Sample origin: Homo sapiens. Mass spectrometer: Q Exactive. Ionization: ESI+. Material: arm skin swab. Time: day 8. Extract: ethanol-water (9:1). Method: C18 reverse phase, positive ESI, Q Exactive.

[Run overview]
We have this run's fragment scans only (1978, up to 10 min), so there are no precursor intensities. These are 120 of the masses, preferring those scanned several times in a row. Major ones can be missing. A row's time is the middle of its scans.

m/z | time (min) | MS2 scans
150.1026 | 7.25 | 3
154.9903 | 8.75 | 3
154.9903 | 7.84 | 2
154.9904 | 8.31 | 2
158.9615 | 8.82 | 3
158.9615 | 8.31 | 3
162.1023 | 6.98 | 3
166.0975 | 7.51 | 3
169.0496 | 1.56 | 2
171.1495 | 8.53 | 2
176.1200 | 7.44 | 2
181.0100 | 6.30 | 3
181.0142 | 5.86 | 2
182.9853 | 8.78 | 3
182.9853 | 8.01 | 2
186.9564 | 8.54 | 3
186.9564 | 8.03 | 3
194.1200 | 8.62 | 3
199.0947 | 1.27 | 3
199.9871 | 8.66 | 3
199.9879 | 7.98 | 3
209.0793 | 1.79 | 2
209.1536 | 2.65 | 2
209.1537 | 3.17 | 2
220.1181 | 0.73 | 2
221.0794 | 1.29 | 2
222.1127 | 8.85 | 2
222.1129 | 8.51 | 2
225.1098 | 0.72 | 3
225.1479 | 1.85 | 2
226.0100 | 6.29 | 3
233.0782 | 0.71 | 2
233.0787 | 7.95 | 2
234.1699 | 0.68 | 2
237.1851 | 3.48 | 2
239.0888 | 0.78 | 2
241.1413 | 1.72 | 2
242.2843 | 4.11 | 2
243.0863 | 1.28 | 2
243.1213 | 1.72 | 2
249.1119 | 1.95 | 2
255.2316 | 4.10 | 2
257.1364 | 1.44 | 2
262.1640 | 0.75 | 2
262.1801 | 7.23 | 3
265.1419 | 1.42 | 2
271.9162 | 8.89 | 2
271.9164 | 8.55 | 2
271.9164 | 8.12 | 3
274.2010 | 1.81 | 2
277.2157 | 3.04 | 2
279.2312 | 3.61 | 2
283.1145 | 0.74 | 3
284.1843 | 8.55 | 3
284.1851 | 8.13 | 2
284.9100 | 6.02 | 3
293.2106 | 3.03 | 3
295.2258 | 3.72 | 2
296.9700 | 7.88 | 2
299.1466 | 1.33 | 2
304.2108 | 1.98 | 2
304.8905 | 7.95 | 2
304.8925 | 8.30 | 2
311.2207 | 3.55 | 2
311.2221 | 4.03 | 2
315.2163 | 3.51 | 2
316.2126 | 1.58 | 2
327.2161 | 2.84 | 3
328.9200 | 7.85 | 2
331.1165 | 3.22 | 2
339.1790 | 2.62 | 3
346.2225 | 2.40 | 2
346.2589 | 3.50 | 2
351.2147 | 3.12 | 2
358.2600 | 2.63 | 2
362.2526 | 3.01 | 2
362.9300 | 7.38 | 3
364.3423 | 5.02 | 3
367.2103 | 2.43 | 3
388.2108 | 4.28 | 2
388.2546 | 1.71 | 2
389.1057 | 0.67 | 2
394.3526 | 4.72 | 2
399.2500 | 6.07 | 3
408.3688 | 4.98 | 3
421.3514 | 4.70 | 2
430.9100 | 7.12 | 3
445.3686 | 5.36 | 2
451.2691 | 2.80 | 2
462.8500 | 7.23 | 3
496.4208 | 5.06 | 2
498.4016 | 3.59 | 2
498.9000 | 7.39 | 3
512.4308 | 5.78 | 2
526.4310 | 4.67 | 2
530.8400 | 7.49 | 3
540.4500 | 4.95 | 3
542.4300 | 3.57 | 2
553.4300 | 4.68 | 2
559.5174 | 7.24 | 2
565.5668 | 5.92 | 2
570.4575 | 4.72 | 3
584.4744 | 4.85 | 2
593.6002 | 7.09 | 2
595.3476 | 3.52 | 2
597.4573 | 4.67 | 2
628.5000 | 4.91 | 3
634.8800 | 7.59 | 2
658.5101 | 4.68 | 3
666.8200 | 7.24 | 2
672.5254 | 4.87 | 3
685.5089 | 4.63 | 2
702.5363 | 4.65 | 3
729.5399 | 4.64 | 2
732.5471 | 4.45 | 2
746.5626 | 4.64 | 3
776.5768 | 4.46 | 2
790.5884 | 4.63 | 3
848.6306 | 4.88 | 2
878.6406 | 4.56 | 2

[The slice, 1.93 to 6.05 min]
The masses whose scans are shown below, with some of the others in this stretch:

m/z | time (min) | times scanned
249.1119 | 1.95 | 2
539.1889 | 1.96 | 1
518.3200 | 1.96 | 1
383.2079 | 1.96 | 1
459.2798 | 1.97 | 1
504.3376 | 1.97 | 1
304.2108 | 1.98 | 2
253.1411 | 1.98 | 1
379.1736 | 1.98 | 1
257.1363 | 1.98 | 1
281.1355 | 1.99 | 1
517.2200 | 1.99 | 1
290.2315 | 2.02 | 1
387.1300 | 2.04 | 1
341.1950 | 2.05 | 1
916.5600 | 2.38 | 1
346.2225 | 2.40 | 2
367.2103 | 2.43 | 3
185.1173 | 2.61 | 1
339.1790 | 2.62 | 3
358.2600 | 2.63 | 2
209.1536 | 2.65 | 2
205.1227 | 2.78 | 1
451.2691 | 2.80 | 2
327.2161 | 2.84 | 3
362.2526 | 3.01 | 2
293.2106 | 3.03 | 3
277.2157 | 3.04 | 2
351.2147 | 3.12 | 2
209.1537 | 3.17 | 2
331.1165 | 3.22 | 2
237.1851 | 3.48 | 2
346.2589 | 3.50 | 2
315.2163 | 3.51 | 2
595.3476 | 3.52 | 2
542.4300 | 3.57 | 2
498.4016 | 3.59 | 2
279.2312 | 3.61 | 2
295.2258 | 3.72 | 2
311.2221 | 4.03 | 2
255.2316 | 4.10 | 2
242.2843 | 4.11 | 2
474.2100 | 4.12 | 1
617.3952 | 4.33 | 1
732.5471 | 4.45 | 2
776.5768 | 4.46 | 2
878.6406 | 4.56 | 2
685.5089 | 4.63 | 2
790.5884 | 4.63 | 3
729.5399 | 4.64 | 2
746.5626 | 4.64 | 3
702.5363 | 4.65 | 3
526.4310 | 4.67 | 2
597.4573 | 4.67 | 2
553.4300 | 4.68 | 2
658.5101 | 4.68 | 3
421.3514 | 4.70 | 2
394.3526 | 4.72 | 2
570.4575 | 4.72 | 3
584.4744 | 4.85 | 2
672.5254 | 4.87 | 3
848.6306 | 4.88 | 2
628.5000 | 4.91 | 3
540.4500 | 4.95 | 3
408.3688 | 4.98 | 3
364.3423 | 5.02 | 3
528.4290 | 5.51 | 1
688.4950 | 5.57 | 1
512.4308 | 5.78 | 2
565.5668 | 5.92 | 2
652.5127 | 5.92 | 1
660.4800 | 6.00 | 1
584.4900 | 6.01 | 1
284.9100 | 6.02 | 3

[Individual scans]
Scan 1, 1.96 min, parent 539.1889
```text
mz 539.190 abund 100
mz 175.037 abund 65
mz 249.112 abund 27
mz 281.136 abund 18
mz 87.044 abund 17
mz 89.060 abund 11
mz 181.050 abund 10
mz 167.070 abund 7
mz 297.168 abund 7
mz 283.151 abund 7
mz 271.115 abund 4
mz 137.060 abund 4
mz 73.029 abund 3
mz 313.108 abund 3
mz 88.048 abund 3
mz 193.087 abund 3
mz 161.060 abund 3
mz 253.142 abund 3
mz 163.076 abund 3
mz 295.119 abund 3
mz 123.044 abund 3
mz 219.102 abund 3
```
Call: Likely formula C27H32O10 ([M+Na]+, ion C27H32NaO10+). Another ion of the same compound would help confirm this.

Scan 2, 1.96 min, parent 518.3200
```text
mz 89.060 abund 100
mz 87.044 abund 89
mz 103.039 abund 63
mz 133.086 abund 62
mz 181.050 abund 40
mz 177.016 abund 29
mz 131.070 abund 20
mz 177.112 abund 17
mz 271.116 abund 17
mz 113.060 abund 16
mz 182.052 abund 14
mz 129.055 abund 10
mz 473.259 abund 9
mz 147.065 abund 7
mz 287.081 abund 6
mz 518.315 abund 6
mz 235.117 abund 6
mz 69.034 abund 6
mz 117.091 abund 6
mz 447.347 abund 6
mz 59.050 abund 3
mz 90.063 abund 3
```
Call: Tentative composition C22H48NO12+. A better scan would help confirm this.
Structure candidates for C22H44O12 [M+NH4]+, most likely first:
COC(=O)CCOCCOCCOCCOCCOCCOCCOCCOCCOCCO, p=0.07
OCCOCCOCCOCCOCCOC=COCCOCCOCCOCCOCCO (in silico), p=0.04
not listed, p=0.89

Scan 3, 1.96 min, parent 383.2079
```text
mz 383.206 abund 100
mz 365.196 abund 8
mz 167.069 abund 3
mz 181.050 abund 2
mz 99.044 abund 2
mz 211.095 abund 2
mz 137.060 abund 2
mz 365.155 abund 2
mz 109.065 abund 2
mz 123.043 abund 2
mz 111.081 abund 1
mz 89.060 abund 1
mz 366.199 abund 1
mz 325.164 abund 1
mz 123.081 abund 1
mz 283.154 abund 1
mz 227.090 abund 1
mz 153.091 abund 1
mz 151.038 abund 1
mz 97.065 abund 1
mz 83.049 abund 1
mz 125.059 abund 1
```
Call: By mass alone: 97.065 C6H9O+, 89.060 C4H9O2+. Tentative formulas, best first: C21H27N4O3+ 0.60. The first would be C21H26N4O3 as [M+H]+. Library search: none.

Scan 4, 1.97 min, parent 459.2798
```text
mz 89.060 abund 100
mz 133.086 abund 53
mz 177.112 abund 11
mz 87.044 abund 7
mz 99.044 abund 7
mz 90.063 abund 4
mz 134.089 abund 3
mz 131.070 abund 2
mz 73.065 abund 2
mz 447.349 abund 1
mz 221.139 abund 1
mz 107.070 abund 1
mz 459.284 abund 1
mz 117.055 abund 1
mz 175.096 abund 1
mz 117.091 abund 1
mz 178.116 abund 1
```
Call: Likely decaethylene glycol, OCCOCCOCCOCCOCCOCCOCCOCCOCCOCCO (C20H42O11, [M+H]+). Likely class: Organooxygen compounds.
Structure candidates for C20H42O11 [M+H]+, most likely first:
decaethylene glycol, OCCOCCOCCOCCOCCOCCOCCOCCOCCOCCO, p=0.77
not listed, p=0.23

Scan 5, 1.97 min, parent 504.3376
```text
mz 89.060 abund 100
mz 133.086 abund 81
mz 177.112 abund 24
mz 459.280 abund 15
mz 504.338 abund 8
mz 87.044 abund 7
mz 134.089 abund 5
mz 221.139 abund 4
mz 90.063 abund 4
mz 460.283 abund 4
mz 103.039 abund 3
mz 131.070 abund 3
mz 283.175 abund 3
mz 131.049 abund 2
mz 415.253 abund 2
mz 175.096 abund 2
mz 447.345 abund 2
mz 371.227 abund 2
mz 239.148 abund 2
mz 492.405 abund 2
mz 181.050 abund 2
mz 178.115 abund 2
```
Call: Neutral losses: C2H7N to 459.280. [M+NH4]+ of C22H46O11; best candidate, uncertain: CCOCCOCCOCCOCCOCCOCCOCCOCCOCCOCCO. Likely class: Organooxygen compounds.
Structure candidates for C22H46O11 [M+NH4]+, most likely first:
CCOCCOCCOCCOCCOCCOCCOCCOCCOCCOCCO, p=0.64
OCCOCCOCCOCCOCCCCOCCOCCOCCOCCOCCO, p=0.03
not listed, p=0.33

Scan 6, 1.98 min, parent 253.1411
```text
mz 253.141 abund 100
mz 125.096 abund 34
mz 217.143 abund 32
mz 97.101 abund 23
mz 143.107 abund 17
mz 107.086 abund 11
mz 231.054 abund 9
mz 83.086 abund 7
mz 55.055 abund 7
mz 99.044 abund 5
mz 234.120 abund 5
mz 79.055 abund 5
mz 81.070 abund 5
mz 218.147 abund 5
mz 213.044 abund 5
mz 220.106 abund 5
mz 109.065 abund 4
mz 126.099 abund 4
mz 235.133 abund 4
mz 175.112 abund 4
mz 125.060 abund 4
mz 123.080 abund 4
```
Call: Tentative composition C12H22NaO4+. This spectrum alone may not be enough to confirm it.

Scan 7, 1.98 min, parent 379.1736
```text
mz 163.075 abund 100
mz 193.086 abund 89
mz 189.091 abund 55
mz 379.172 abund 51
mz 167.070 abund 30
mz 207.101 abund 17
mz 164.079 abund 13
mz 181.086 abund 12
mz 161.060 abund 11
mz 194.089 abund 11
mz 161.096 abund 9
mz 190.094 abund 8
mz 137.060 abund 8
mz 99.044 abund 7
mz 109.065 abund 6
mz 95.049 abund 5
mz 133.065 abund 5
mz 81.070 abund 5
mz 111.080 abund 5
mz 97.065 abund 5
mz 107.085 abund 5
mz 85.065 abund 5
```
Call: No formula scored well. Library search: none.

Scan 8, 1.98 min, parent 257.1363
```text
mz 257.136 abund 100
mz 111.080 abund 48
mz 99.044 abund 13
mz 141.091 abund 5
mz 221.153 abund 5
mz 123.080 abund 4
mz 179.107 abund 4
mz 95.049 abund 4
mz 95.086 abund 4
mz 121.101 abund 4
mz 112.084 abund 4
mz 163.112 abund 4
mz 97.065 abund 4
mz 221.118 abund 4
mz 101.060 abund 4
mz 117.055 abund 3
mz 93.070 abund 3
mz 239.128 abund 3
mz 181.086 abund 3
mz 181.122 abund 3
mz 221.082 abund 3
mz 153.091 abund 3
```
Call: Likely formula C11H22O5 ([M+Na]+, ion C11H22NaO5+). Another ion of the same compound would help confirm this.

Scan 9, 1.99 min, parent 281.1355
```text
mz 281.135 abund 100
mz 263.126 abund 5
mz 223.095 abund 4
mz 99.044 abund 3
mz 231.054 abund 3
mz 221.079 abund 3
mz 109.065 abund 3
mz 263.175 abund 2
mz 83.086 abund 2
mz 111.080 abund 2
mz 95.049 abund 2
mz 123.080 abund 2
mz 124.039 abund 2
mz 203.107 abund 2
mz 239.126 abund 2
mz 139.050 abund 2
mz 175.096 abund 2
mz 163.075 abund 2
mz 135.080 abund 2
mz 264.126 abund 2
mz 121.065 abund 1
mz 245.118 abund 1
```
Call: Neutral losses: H2O to 263.126, C2H2O to 239.126. Likely formula C13H22O5 ([M+Na]+, ion C13H22NaO5+). A better scan would help confirm this.

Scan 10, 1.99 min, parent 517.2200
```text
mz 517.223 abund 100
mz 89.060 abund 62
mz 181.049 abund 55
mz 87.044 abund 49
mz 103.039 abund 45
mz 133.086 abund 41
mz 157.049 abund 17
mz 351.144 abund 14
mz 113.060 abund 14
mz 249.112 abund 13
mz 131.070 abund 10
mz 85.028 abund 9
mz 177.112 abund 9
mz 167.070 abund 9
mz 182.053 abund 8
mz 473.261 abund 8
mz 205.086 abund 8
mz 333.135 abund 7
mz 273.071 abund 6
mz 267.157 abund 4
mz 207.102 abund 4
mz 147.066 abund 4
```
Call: By mass alone: 103.039 C4H7O3+, 89.060 C4H9O2+, 87.044 C4H7O2+, 85.028 C4H5O2+. Tentative formulas, best first: C31H33O7+ 0.11. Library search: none.

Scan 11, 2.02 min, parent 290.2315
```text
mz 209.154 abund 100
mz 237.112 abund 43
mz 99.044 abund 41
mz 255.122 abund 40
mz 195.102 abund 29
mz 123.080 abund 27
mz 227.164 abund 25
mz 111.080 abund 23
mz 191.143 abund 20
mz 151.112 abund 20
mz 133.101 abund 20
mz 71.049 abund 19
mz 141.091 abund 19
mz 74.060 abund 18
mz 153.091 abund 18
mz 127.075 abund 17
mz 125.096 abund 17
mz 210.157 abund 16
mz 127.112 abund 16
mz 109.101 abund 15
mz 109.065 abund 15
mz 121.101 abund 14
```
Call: Tentative composition C15H32NO4+.

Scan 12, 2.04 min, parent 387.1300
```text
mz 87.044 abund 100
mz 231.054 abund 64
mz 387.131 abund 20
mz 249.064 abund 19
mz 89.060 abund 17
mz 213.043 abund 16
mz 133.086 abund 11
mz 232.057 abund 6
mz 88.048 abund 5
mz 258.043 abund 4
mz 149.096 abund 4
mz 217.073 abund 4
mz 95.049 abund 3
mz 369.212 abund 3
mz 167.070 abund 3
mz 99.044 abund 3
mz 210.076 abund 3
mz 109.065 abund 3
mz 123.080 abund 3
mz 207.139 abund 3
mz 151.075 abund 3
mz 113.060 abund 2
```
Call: By mass alone: 89.060 C4H9O2+, 87.044 C4H7O2+. Tentative formulas, best first: C18H19N4O6+ 0.22. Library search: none.

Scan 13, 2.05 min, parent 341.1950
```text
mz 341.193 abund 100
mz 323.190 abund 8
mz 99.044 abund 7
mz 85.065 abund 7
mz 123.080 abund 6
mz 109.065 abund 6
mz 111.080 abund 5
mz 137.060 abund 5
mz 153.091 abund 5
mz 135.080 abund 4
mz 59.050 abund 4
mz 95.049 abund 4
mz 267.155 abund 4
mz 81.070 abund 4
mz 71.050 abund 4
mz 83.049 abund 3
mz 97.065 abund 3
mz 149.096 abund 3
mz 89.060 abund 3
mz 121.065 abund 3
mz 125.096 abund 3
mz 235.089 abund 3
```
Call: By mass alone: 89.060 C4H9O2+, 81.070 C6H9+, 71.050 C4H7O+, 59.050 C3H7O+. No formula scored well. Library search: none.

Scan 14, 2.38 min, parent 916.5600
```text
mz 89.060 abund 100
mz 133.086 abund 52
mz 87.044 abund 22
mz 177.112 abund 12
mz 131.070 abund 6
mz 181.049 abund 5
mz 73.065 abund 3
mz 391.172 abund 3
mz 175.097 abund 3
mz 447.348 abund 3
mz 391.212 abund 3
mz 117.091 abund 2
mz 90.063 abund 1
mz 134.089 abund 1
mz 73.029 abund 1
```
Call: By mass alone: 89.060 C4H9O2+, 87.044 C4H7O2+. No formula scored well. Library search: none.

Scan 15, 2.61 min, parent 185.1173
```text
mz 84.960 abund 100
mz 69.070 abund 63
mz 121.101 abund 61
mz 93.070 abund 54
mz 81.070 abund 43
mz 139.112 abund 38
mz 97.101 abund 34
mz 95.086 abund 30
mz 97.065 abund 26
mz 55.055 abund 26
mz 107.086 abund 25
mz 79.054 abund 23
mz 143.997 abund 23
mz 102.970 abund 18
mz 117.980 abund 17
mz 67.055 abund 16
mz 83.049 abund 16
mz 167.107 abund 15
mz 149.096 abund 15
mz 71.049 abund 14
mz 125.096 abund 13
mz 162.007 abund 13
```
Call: Neutral losses: H2O to 167.107, 2 H2O to 149.096, CH2O2 to 139.112, CH2O2 + H2O to 121.101. Likely formula C10H16O3 ([M+H]+, ion C10H17O3+).
Structure candidates, most likely first:
Sebacic acid, O=C(O)CCCCCCCCC(=O)O as [M+H-H2O]+, p=0.07
oxacycloundecane-2,3-dione, O=C1CCCCCCCCOC1=O as [M+H]+, p=0.07
9-methyloxecane-2,8-dione, CC1COC(=O)CCCCCC1=O as [M+H]+, p=0.05
oxacycloundecane-2,11-dione, O=C1CCCCCCCCC(=O)O1 as [M+H]+, p=0.04
3-pentyloxane-2,6-dione, CCCCCC1CCC(=O)OC1=O as [M+H]+, p=0.03
not listed, p=0.74

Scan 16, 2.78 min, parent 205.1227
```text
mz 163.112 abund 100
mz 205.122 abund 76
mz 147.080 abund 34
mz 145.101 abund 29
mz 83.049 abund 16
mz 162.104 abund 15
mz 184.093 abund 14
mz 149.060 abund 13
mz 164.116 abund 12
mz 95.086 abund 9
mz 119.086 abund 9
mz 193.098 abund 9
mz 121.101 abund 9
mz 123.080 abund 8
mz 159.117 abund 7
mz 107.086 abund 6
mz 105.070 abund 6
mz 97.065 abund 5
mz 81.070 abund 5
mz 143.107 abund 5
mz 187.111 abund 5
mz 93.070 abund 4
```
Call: Neutral losses: C2H2O to 163.112, C4H8 to 149.060, C2H4O2 to 145.101. Tentative composition C13H17O2+.
Structure candidates for C13H16O2 [M+H]+, most likely first:
CC(=O)C=C=C1C(C)=CC(=O)CC1(C)C, p=0.10
not listed, p=0.90

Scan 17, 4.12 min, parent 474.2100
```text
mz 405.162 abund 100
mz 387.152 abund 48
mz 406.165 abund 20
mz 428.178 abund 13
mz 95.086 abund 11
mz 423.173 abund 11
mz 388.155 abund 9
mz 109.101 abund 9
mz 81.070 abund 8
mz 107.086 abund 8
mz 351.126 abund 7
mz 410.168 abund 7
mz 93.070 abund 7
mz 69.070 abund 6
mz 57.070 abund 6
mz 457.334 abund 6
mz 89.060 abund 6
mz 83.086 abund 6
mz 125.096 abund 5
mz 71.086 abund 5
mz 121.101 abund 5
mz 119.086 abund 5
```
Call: By mass alone: 109.101 C8H13+, 107.086 C8H11+, 95.086 C7H11+, 93.070 C7H9+, 81.070 C6H9+. No formula scored well. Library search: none.

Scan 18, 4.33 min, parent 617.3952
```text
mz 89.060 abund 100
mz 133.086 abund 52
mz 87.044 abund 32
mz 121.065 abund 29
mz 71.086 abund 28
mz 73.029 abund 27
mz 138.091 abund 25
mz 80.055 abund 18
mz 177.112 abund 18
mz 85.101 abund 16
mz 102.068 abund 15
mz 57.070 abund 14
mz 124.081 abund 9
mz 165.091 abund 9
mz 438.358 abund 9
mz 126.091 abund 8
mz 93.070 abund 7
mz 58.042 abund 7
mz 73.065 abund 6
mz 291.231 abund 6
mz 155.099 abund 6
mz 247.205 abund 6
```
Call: By mass alone: 89.060 C4H9O2+, 87.044 C4H7O2+, 85.101 C6H13+, 73.029 C3H5O2+, 71.086 C5H11+. No formula scored well. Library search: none.

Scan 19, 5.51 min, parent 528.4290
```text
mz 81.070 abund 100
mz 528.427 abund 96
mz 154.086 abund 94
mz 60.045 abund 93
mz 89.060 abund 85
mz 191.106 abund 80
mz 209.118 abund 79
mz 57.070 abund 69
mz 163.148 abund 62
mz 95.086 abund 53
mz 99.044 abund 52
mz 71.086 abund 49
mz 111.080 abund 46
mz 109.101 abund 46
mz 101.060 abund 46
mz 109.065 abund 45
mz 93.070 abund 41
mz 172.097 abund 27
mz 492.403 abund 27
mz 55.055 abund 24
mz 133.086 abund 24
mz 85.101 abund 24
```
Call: Tentative composition C30H58NO6+. A better scan would help confirm this.

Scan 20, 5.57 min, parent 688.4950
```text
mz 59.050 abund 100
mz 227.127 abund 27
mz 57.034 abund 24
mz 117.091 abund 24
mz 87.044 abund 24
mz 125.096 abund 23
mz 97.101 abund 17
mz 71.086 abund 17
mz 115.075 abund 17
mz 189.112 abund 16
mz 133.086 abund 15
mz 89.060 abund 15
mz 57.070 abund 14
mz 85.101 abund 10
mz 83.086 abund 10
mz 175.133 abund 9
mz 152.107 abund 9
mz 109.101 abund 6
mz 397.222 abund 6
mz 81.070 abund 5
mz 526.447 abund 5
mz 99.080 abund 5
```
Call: Tentative composition C37H70NO10+.

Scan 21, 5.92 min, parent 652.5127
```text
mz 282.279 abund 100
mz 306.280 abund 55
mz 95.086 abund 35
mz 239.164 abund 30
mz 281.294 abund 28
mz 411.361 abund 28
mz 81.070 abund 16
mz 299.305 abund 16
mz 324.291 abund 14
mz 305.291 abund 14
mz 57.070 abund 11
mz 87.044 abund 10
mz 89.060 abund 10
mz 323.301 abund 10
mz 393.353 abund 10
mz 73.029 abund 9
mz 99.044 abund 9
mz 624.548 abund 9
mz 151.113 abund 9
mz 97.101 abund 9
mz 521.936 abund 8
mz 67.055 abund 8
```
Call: Tentative composition C38H70NO7+.

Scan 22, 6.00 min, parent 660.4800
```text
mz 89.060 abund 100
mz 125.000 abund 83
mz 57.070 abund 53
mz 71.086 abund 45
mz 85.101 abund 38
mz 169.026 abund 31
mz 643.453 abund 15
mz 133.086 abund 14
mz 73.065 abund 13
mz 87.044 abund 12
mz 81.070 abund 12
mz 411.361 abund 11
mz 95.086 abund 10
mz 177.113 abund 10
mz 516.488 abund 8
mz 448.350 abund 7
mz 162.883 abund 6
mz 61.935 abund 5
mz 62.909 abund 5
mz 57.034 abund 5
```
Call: Neutral losses: NH3 to 643.453. Likely formula C32H67O10P ([M+NH4]+, ion C32H71NO10P+).
Structure candidates for C32H67O10P [M+NH4]+, most likely first:
bis[2-[2-(2-decoxyethoxy)ethoxy]ethyl] hydrogen phosphate, CCCCCCCCCCOCCOCCOCCOP(=O)(O)OCCOCCOCCOCCCCCCCCCC, p=0.43
not listed, p=0.57

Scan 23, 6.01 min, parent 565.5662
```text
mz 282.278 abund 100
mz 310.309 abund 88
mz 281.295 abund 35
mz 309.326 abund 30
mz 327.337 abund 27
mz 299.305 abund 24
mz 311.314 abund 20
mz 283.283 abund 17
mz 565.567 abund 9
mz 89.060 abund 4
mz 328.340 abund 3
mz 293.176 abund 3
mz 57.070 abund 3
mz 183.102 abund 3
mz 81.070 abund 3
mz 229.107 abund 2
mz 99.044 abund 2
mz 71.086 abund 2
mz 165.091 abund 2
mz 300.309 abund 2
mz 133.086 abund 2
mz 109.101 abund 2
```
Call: [M+H]+ of C36H72N2O2; probably N-[2-(hexadecanoylamino)ethyl]octadecanamide, CCCCCCCCCCCCCCCCCC(=O)NCCNC(=O)CCCCCCCCCCCCCCC or a near isomer. Likely class: Fatty Acyls.

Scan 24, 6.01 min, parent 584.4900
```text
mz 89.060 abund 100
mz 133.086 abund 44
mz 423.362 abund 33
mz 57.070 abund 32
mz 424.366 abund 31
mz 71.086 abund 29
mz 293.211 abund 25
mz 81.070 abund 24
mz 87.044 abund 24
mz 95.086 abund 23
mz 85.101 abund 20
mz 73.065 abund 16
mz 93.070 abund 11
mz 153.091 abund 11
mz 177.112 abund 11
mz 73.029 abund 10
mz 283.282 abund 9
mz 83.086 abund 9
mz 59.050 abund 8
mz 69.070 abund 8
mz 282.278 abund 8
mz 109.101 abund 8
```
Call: By mass alone: 89.060 C4H9O2+, 87.044 C4H7O2+, 81.070 C6H9+, 71.086 C5H11+, 57.070 C4H9+. No formula scored well. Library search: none.

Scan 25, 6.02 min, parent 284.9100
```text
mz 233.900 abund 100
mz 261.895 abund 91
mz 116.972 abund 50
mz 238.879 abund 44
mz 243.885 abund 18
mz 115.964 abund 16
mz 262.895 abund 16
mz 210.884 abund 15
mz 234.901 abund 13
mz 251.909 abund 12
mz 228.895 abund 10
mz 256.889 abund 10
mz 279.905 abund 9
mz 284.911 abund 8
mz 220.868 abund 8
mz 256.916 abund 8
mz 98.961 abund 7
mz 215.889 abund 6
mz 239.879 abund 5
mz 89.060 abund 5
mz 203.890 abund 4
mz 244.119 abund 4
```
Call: Reads as inorganic or metal-containing ion.

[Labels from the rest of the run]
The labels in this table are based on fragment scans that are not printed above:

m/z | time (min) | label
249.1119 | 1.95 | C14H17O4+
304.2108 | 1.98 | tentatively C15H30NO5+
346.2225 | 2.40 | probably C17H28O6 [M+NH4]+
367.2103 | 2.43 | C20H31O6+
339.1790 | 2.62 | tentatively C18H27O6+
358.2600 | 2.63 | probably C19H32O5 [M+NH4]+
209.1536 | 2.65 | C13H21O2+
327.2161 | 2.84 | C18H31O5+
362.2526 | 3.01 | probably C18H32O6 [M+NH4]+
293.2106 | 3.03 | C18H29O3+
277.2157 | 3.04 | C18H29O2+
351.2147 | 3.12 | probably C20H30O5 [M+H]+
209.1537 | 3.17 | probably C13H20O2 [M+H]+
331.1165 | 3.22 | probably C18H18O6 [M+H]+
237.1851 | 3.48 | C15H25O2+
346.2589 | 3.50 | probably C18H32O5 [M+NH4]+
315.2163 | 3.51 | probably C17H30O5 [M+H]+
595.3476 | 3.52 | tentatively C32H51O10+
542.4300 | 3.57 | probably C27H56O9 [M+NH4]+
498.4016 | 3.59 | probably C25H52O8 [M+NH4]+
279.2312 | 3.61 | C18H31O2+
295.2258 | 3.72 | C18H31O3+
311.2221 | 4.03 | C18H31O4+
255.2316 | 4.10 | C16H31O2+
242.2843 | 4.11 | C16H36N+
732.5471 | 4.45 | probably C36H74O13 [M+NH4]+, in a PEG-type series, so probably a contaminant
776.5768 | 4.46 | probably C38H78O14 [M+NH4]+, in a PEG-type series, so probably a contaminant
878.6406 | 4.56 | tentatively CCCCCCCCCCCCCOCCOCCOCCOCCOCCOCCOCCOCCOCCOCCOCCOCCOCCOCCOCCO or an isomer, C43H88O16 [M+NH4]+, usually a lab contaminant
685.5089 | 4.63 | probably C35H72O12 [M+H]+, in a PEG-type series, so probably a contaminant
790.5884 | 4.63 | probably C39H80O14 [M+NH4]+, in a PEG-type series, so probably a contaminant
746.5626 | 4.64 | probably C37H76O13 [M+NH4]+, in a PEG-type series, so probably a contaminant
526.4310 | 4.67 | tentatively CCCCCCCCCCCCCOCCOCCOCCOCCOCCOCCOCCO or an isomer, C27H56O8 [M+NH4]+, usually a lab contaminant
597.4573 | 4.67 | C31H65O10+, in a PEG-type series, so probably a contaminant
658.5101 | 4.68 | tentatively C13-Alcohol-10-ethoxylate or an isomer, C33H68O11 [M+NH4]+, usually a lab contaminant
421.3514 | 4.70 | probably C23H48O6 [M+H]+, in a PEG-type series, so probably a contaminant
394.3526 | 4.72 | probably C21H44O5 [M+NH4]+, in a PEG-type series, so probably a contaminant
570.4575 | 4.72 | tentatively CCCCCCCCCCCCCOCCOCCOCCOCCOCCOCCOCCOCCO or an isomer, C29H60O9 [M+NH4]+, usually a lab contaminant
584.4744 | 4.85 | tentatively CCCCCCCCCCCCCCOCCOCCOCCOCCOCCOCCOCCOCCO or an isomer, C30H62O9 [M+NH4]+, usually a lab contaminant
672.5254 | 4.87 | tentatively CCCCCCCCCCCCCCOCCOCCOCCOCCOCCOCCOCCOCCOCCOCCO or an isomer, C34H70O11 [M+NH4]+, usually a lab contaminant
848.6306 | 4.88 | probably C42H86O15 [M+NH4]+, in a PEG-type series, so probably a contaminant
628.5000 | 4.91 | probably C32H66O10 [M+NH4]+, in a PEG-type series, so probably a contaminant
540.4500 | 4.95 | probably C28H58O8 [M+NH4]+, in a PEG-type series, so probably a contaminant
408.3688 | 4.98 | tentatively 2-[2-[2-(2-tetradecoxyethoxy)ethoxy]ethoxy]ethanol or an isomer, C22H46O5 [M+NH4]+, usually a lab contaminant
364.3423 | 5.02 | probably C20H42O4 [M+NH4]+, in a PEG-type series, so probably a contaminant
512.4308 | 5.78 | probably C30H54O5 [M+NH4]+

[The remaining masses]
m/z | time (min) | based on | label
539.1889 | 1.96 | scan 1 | probably C27H32O10 [M+Na]+
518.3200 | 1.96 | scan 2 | tentatively C22H48NO12+
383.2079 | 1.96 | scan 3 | no label
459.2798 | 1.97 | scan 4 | likely decaethylene glycol, C20H42O11 [M+H]+, usually a lab contaminant
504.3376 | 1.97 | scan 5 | tentatively CCOCCOCCOCCOCCOCCOCCOCCOCCOCCOCCO, C22H46O11 [M+NH4]+, usually a lab contaminant
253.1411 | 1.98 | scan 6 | tentatively C12H22NaO4+
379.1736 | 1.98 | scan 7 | no label
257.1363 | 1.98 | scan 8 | probably C11H22O5 [M+Na]+
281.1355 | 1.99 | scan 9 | probably C13H22O5 [M+Na]+
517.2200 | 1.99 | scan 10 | no label
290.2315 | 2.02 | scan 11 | tentatively C15H32NO4+
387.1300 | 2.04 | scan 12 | no label
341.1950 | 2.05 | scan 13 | no label
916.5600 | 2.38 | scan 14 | no label
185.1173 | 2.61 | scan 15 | probably C10H16O3 [M+H]+
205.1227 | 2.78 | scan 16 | tentatively C13H17O2+
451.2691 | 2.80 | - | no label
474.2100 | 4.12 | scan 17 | no label
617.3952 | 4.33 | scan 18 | no label
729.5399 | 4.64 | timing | probably [M+H]+ of the molecule that gives 746.5626 (C37H76O13), in a PEG-type series, so probably a contaminant
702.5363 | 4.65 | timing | probably [M+NH4]+ of the molecule that gives 685.5089 (C35H72O12), in a PEG-type series, so probably a contaminant
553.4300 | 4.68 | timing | probably [M+H]+ of the molecule that gives 570.4575 (tentatively CCCCCCCCCCCCCOCCOCCOCCOCCOCCOCCOCCOCCO or an isomer), usually a lab contaminant
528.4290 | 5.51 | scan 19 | tentatively C30H58NO6+
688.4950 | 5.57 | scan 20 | tentatively C37H70NO10+
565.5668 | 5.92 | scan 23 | likely N-[2-(hexadecanoylamino)ethyl]octadecanamide or an isomer, C36H72N2O2 [M+H]+, usually a lab contaminant
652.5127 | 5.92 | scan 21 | tentatively C38H70NO7+
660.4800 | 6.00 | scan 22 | probably C32H67O10P [M+NH4]+
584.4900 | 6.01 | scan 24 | no label
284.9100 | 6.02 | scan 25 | probably an inorganic or metal-containing ion

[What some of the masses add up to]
- At 4.63 min, 2 masses probably come from one molecule, C35H72O12, in a PEG-type series, so probably a contaminant: 685.5089 [M+H]+ and 702.5363 [M+NH4]+.
- At 4.64 min, 2 masses probably come from one molecule, C37H76O13, in a PEG-type series, so probably a contaminant: 746.5626 [M+NH4]+ and 729.5399 [M+H]+.
- At 4.72 min, 2 masses probably come from one molecule, tentatively CCCCCCCCCCCCCOCCOCCOCCOCCOCCOCCOCCOCCO or an isomer (C29H60O9), usually a lab contaminant: 570.4575 [M+NH4]+ and 553.4300 [M+H]+.